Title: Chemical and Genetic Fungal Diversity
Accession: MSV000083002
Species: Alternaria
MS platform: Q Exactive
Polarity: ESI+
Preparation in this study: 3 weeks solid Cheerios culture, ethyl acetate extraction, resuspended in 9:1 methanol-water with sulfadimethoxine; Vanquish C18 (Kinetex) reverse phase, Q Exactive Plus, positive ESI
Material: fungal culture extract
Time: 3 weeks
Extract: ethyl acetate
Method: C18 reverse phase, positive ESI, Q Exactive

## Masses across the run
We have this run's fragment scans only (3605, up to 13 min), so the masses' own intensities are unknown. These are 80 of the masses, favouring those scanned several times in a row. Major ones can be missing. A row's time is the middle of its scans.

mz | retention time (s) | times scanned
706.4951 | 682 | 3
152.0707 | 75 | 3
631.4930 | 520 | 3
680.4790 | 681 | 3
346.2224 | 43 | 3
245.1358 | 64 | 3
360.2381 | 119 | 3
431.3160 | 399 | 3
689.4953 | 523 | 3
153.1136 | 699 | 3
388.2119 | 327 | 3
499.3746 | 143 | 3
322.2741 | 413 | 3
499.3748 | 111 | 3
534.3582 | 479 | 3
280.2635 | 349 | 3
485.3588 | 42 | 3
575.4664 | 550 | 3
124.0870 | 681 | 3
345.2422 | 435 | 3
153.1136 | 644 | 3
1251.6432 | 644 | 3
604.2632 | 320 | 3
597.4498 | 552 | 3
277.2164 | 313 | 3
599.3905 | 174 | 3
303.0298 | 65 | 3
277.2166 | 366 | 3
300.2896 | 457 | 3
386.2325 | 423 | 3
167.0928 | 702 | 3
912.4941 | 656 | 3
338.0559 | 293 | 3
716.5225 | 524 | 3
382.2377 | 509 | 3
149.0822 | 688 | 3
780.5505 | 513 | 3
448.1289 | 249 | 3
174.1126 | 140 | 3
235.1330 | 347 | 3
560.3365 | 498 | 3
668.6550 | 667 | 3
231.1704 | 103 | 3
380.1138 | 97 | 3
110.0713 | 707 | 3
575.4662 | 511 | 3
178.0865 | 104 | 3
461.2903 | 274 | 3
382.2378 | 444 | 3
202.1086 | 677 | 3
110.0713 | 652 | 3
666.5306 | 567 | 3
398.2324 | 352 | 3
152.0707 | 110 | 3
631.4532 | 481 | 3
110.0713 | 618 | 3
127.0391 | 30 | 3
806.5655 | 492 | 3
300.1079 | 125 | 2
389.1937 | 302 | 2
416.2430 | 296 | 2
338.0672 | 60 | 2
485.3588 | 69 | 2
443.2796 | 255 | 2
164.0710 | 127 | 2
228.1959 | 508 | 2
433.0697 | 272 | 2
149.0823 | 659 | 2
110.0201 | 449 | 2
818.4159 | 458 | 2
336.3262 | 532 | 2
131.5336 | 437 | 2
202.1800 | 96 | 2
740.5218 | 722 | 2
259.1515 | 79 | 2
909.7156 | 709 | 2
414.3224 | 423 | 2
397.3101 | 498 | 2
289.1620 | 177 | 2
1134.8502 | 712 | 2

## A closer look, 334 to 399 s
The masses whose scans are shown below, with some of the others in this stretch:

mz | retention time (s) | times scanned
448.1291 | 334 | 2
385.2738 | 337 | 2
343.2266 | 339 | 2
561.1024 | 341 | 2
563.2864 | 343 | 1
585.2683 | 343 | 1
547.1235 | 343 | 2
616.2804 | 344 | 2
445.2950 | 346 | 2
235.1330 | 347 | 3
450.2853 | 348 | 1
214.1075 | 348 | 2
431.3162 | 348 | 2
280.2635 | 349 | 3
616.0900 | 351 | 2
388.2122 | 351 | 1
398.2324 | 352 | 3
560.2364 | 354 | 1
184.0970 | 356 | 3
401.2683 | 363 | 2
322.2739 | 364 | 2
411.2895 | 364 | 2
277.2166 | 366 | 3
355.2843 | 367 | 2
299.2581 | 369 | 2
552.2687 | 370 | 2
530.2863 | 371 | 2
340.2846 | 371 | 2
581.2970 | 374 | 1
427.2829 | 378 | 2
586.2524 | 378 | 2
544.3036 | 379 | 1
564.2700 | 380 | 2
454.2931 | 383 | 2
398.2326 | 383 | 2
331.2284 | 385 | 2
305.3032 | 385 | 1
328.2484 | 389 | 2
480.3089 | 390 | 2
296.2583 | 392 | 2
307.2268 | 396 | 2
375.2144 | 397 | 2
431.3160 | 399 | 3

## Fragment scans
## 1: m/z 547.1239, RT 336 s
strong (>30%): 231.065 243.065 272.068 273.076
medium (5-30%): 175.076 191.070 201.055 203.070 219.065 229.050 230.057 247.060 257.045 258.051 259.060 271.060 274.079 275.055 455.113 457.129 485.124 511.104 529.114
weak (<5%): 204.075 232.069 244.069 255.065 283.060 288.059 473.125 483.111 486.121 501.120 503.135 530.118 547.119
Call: C29H23O11+; most likely C29H22O11 as [M+H]+. No structure assigned. Confidence 0.91.
Annotated peaks:
175.076 = C11H11O2+
191.070 = C11H11O3+
201.055 = C12H9O3+
203.070 = C12H11O3+
219.065 = C12H11O4+
229.050 = C13H9O4+
231.065 = C13H11O4+
243.065 = C14H11O4+
247.060 = C13H11O5+
255.065 = C15H11O4+
257.045 = C14H9O5+
259.060 = C14H11O5+
271.060 = C15H11O5+
272.068 = C15H12O5+•
273.076 = C15H13O5+
275.055 = C14H11O6+
283.060 = C16H11O5+
455.113 = C27H19O7+
457.129 = C27H21O7+
485.124 = C28H21O8+
511.104 = C29H19O9+
529.114 = C29H21O10+
547.119 = C29H23O11+ (precursor)

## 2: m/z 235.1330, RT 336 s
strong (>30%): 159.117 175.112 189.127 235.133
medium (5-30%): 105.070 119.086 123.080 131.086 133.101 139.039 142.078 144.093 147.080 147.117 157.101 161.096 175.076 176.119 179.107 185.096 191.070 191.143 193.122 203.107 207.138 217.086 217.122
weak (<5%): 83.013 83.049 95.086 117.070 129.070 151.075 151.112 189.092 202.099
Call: Composition C14H19O3+; not identified further. Confidence 1.00. Likely class: Pyrans.
Annotated peaks:
83.013 = C4H3O2+
83.049 = C5H7O+
95.086 = C7H11+
105.070 = C8H9+
117.070 = C9H9+
119.086 = C9H11+
123.080 = C8H11O+
129.070 = C10H9+
131.086 = C10H11+
133.101 = C10H13+
139.039 = C7H7O3+
142.078 = C11H10+•
144.093 = C11H12+•
147.080 = C10H11O+
147.117 = C11H15+
151.075 = C9H11O2+
151.112 = C10H15O+
157.101 = C12H13+
159.117 = C12H15+
161.096 = C11H13O+
175.076 = C11H11O2+
175.112 = C12H15O+
176.119 = C12H16O+•
179.107 = C11H15O2+
185.096 = C13H13O+
189.092 = C12H13O2+
189.127 = C13H17O+
191.070 = C11H11O3+
191.143 = C13H19O+
193.122 = C12H17O2+
202.099 = C13H14O2+•
203.107 = C13H15O2+
207.138 = C13H19O2+
217.122 = C14H17O2+
235.133 = C14H19O3+ (precursor)

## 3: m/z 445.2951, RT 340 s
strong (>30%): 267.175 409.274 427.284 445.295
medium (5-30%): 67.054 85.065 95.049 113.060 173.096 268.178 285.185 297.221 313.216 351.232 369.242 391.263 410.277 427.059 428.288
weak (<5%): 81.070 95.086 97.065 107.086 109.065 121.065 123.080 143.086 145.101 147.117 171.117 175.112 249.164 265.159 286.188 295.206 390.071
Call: Composition C27H41O5+; not identified further. Confidence 1.00.
Annotated peaks:
67.054 = C5H7+
85.065 = C5H9O+
95.049 = C6H7O+
95.086 = C7H11+
97.065 = C6H9O+
107.086 = C8H11+
113.060 = C6H9O2+
123.080 = C8H11O+
143.086 = C11H11+
173.096 = C12H13O+
267.175 = C19H23O+
285.185 = C19H25O2+
295.206 = C21H27O+
297.221 = C21H29O+
313.216 = C21H29O2+
351.232 = C24H31O2+
369.242 = C24H33O3+
391.263 = C27H35O2+
409.274 = C27H37O3+
427.284 = C27H39O4+
445.295 = C27H41O5+ (precursor)

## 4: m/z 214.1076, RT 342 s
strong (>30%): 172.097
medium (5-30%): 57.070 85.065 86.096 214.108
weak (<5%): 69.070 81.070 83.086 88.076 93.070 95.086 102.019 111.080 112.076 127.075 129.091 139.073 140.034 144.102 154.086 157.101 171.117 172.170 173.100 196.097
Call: Composition C10H16NO4+; not identified further. Confidence 1.00.
Annotated peaks:
57.070 = C4H9+
85.065 = C5H9O+
86.096 = C5H12N+
172.097 = C8H14NO3+
214.108 = C10H16NO4+ (precursor)

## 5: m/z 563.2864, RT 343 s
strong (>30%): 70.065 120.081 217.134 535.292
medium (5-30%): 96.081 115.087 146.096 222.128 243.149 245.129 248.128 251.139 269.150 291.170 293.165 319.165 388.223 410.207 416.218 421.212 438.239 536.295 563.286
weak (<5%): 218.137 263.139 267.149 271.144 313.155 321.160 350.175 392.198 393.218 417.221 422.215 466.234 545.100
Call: C31H39N4O6+; most likely C31H38N4O6 as [M+H]+. No structure assigned. Confidence 1.00. Likely class: Peptidomimetics.
Annotated peaks:
70.065 = C4H8N+
96.081 = C6H10N+
115.087 = C5H11N2O+
120.081 = C8H10N+
146.096 = C10H12N+
217.134 = C13H17N2O+
222.128 = C16H16N+
243.149 = C15H19N2O+
245.129 = C14H17N2O2+
248.128 = C14H18NO3+
251.139 = C13H19N2O3+
267.149 = C17H19N2O+
269.150 = C13H21N2O4+
291.170 = C16H23N2O3+
293.165 = C19H21N2O+
313.155 = C18H21N2O3+
319.165 = C17H23N2O4+
388.223 = C21H30N3O4+
393.218 = C24H29N2O3+
410.207 = C23H28N3O4+
416.218 = C22H30N3O5+
421.212 = C25H29N2O4+
438.239 = C25H32N3O4+
535.292 = C30H39N4O5+
563.286 = C31H39N4O6+ (precursor)
Chance of each structure for C31H38N4O6 [M+H]+:
CC1NC(=O)C(C(C)C)OC(=O)C(Cc2ccccc2)NC(=O)C(Cc2ccccc2)NC(=O)C2CCCN2C1=O (in silico) 0.21
COC(=O)CCCCC1NC(=O)C2CCCN2C(=O)C(Cc2ccccc2)NC(=O)C(Cc2ccccc2)NC1=O 0.03
something else 0.76

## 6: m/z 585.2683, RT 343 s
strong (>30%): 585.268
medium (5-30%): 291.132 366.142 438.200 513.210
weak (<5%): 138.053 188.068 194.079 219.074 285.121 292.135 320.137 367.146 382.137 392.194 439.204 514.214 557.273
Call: Comes out with scan 5, and together they fit one molecule, C31H38N4O6, as [M+H]+ there and [M+Na]+ here. So this ion is probably C31H38N4NaO6+.
Annotated peaks:
138.053 = C5H9NNaO2+
188.068 = C9H11NNaO2+
194.079 = C8H13NNaO3+
219.074 = C9H12N2NaO3+
285.121 = C14H18N2NaO3+
291.132 = C13H20N2NaO4+
320.137 = C17H19N3NaO2+
366.142 = C18H21N3NaO4+
382.137 = C18H21N3NaO5+
392.194 = C21H27N3NaO3+
438.200 = C22H29N3NaO5+
513.210 = C27H30N4NaO5+
557.273 = C30H38N4NaO5+
585.268 = C31H38N4NaO6+ (precursor)

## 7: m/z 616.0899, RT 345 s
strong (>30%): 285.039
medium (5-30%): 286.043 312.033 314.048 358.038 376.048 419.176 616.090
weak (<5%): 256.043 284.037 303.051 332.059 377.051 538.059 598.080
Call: Best formula C26H21BrF3N7O3 as [M+H]+; not identified further.
Annotated peaks:
285.039 = C12H15BrFN2+
419.176 = C23H22FN5O2+•
616.090 = C26H22BrF3N7O3+ (precursor)

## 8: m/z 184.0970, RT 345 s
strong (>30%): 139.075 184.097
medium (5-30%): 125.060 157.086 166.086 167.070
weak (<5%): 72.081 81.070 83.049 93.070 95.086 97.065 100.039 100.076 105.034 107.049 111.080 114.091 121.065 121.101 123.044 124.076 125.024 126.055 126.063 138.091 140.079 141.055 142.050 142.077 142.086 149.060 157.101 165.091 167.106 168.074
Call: C9H14NO3+; most likely C9H13NO3 as [M+H]+. No structure assigned. Confidence 0.93.
Annotated peaks:
72.081 = C4H10N+
83.049 = C5H7O+
97.065 = C6H9O+
111.080 = C7H11O+
121.065 = C8H9O+
124.076 = C7H10NO+
125.060 = C7H9O2+
139.075 = C8H11O2+
142.050 = C6H8NO3+
142.086 = C7H12NO2+
157.086 = C8H13O3+
166.086 = C9H12NO2+
167.070 = C9H11O3+
184.097 = C9H14NO3+ (precursor)
Chance of each structure for C9H13NO3 [M+H]+:
3-Aipta, CC(=O)C1=C(O)C(C(C)C)NC1=O 0.15
something else 0.85

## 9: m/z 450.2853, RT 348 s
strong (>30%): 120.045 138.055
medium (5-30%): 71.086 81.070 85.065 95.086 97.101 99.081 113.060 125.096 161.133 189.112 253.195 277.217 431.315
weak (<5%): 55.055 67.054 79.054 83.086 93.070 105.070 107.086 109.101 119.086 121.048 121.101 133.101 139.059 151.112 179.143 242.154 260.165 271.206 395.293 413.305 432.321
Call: C25H40NO6+; most likely C25H39NO6 as [M+H]+. No structure assigned. Confidence 0.94.
Annotated peaks:
67.054 = C5H7+
71.086 = C5H11+
81.070 = C6H9+
83.086 = C6H11+
85.065 = C5H9O+
95.086 = C7H11+
97.101 = C7H13+
99.081 = C6H11O+
107.086 = C8H11+
113.060 = C6H9O2+
120.045 = C7H6NO+
125.096 = C8H13O+
138.055 = C7H8NO2+
161.133 = C12H17+
189.112 = C9H17O4+
253.195 = C19H25+
271.206 = C19H27O+
277.217 = C18H29O2+

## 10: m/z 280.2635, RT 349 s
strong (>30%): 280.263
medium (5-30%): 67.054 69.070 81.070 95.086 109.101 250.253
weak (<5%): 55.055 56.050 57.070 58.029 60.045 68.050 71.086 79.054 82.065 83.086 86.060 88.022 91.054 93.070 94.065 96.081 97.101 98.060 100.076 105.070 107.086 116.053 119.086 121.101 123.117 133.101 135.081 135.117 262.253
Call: Composition C18H34NO+; not identified further. Confidence 0.99.
Annotated peaks:
55.055 = C4H7+
56.050 = C3H6N+
57.070 = C4H9+
58.029 = C2H4NO+
60.045 = C2H6NO+
67.054 = C5H7+
68.050 = C4H6N+
69.070 = C5H9+
71.086 = C5H11+
79.054 = C6H7+
81.070 = C6H9+
82.065 = C5H8N+
83.086 = C6H11+
86.060 = C4H8NO+
91.054 = C7H7+
93.070 = C7H9+
94.065 = C6H8N+
95.086 = C7H11+
96.081 = C6H10N+
97.101 = C7H13+
98.060 = C5H8NO+
100.076 = C5H10NO+
105.070 = C8H9+
107.086 = C8H11+
109.101 = C8H13+
119.086 = C9H11+
123.117 = C9H15+
133.101 = C10H13+
135.081 = C9H11O+
135.117 = C10H15+
250.253 = C17H32N+
262.253 = C18H32N+
280.263 = C18H34NO+ (precursor)

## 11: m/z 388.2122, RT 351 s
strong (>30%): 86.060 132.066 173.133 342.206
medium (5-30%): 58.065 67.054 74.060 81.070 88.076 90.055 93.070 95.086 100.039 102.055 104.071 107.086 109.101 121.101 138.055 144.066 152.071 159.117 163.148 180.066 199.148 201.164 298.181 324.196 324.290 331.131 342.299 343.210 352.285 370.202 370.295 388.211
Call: Composition C22H30NO5+; not identified further. Confidence 0.99.
Annotated peaks:
58.065 = C3H8N+
67.054 = C5H7+
74.060 = C3H8NO+
81.070 = C6H9+
86.060 = C4H8NO+
88.076 = C4H10NO+
90.055 = C3H8NO2+
93.070 = C7H9+
95.086 = C7H11+
100.039 = C4H6NO2+
102.055 = C4H8NO2+
104.071 = C4H10NO2+
107.086 = C8H11+
109.101 = C8H13+
132.066 = C5H10NO3+
138.055 = C7H8NO2+
144.066 = C6H10NO3+
152.071 = C8H10NO2+
159.117 = C12H15+
163.148 = C12H19+
173.133 = C13H17+
180.066 = C9H10NO3+
199.148 = C15H19+
201.164 = C15H21+
298.181 = C19H24NO2+
324.196 = C21H26NO2+
342.206 = C21H28NO3+
370.202 = C22H28NO4+
388.211 = C22H30NO5+ (precursor)

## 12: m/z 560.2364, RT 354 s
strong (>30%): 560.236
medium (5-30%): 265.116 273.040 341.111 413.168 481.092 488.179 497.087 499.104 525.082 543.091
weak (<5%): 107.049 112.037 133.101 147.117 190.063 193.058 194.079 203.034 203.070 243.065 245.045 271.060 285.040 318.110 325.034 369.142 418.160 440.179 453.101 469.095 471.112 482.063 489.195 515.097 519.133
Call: C29H35N3NaO7+; most likely C29H35N3O7 as [M+Na]+. No structure assigned. A better scan would help confirm this. Confidence 0.91.
Annotated peaks:
107.049 = C7H7O+
112.037 = C3H7NNaO2+
133.101 = C10H13+
147.117 = C11H15+
190.063 = C12H9NNa+
193.058 = C7H10N2NaO3+
194.079 = C8H13NNaO3+
203.034 = C11H7O4+
203.070 = C12H11O3+
243.065 = C14H11O4+
245.045 = C13H9O5+
265.116 = C11H18N2NaO4+
271.060 = C15H11O5+
273.040 = C14H9O6+
285.040 = C15H9O6+
318.110 = C18H17NNaO3+
325.034 = C17H9O7+
341.111 = C16H18N2NaO5+
369.142 = C18H22N2NaO5+
413.168 = C20H26N2NaO6+
440.179 = C21H27N3NaO6+
488.179 = C25H27N3NaO6+
560.236 = C29H35N3NaO7+ (precursor)

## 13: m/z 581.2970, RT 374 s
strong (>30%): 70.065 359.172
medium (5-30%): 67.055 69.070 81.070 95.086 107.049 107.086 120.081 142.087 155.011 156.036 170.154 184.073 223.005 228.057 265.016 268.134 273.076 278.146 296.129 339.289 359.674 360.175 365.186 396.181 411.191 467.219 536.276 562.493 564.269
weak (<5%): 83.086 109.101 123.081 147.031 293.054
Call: Best ion formula, uncertain: C31H41N4O7+. Confidence 0.59.
Annotated peaks:
67.055 = C5H7+
69.070 = C5H9+
70.065 = C4H8N+
81.070 = C6H9+
83.086 = C6H11+
95.086 = C7H11+
107.049 = C7H7O+
107.086 = C8H11+
109.101 = C8H13+
120.081 = C8H10N+
123.081 = C8H11O+
142.087 = C7H12NO2+
170.154 = C10H20NO+
268.134 = C17H18NO2+
273.076 = C15H13O5+
296.129 = C18H18NO3+
359.172 = C18H23N4O4+
365.186 = C22H25N2O3+
396.181 = C23H26NO5+
411.191 = C23H27N2O5+
467.219 = C26H31N2O6+
536.276 = C30H38N3O6+
564.269 = C31H38N3O7+

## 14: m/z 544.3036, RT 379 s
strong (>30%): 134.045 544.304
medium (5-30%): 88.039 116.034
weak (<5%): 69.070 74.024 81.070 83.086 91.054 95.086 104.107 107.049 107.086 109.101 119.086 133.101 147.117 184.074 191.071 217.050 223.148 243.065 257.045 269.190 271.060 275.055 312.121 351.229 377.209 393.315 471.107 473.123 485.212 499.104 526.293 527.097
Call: Best ion formula, uncertain: C34H42NO5+. A better scan would help confirm this. Confidence 0.86.
Annotated peaks:
69.070 = C5H9+
74.024 = C2H4NO2+
81.070 = C6H9+
83.086 = C6H11+
88.039 = C3H6NO2+
95.086 = C7H11+
107.049 = C7H7O+
116.034 = C4H6NO3+
119.086 = C9H11+
134.045 = C4H8NO4+
191.071 = C11H11O3+
217.050 = C12H9O4+
243.065 = C14H11O4+
257.045 = C14H9O5+
271.060 = C15H11O5+
544.304 = C34H42NO5+ (precursor)

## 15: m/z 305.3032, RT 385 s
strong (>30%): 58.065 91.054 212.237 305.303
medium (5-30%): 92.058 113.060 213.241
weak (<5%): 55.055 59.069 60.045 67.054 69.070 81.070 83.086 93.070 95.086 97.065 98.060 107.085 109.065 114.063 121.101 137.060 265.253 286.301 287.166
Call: Benzododecinium, CCCCCCCCCCCC[N+](C)(C)Cc1ccccc1 or a close isomer (C21H38N, [M]+). The selected precursor is its M+1 isotope peak. Confidence 0.92.

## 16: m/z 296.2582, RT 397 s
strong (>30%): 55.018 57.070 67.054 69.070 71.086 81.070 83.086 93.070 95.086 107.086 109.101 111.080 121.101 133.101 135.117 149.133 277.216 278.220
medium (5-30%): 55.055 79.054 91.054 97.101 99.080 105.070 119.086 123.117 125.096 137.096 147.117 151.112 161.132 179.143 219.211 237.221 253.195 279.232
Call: Composition C18H34NO2+; not identified further. Confidence 1.00.
Annotated peaks:
55.018 = C3H3O+
55.055 = C4H7+
57.070 = C4H9+
67.054 = C5H7+
69.070 = C5H9+
71.086 = C5H11+
79.054 = C6H7+
81.070 = C6H9+
83.086 = C6H11+
91.054 = C7H7+
93.070 = C7H9+
95.086 = C7H11+
97.101 = C7H13+
99.080 = C6H11O+
105.070 = C8H9+
107.086 = C8H11+
109.101 = C8H13+
111.080 = C7H11O+
119.086 = C9H11+
123.117 = C9H15+
125.096 = C8H13O+
133.101 = C10H13+
135.117 = C10H15+
137.096 = C9H13O+
147.117 = C11H15+
149.133 = C11H17+
151.112 = C10H15O+
161.132 = C12H17+
179.143 = C12H19O+
219.211 = C16H27+
237.221 = C16H29O+
279.232 = C18H31O2+

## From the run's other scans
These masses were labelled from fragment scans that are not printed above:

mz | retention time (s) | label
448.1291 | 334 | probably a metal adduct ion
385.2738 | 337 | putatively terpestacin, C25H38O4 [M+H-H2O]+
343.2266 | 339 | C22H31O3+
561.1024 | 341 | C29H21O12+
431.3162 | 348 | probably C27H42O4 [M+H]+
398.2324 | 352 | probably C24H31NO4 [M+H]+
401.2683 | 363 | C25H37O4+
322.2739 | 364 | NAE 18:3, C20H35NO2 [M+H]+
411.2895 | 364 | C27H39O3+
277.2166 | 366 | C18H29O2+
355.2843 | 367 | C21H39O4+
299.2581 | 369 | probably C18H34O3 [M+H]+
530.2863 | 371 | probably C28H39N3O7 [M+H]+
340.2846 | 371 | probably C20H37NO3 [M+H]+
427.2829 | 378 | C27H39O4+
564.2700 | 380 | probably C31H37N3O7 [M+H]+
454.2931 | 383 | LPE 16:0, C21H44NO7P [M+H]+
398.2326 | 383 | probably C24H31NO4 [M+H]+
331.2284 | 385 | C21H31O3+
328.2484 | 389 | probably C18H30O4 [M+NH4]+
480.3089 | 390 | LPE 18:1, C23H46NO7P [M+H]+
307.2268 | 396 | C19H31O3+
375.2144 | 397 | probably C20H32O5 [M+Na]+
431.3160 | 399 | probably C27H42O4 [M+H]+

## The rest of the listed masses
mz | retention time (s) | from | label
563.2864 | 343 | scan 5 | probably C31H38N4O6 [M+H]+
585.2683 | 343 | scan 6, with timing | probably [M+Na]+ of the molecule that gives 563.2864 (C31H38N4O6)
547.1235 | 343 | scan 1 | probably C29H22O11 [M+H]+
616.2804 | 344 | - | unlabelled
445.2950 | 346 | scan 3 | C27H41O5+
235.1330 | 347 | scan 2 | C14H19O3+
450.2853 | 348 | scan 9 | probably C25H39NO6 [M+H]+
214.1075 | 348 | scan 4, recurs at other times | C10H16NO4+ (perhaps background, or a peak's tail)
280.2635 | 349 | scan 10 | C18H34NO+
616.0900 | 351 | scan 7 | probably C26H21BrF3N7O3 [M+H]+
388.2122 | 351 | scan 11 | C22H30NO5+
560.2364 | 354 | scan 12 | probably C29H35N3O7 [M+Na]+
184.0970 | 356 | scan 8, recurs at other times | probably C9H13NO3 [M+H]+ (perhaps background, or a peak's tail)
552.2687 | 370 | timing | probably [M+Na]+ of the molecule that gives 530.2863 (C28H39N3O7)
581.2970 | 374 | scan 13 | tentatively C31H41N4O7+
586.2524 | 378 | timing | probably [M+Na]+ of the molecule that gives 564.2700 (C31H37N3O7)
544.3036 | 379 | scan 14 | tentatively C34H42NO5+
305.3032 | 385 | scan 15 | perhaps an isotope peak of C21H38N+
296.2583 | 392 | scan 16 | C18H34NO2+

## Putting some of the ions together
- At 343 s, 2 masses probably come from one molecule, C31H38N4O6: 563.2864 [M+H]+ and 585.2683 [M+Na]+.
- At 371 s, 2 masses probably come from one molecule, C28H39N3O7: 530.2863 [M+H]+ and 552.2687 [M+Na]+.
- At 380 s, 2 masses probably come from one molecule, C31H37N3O7: 564.2700 [M+H]+ and 586.2524 [M+Na]+.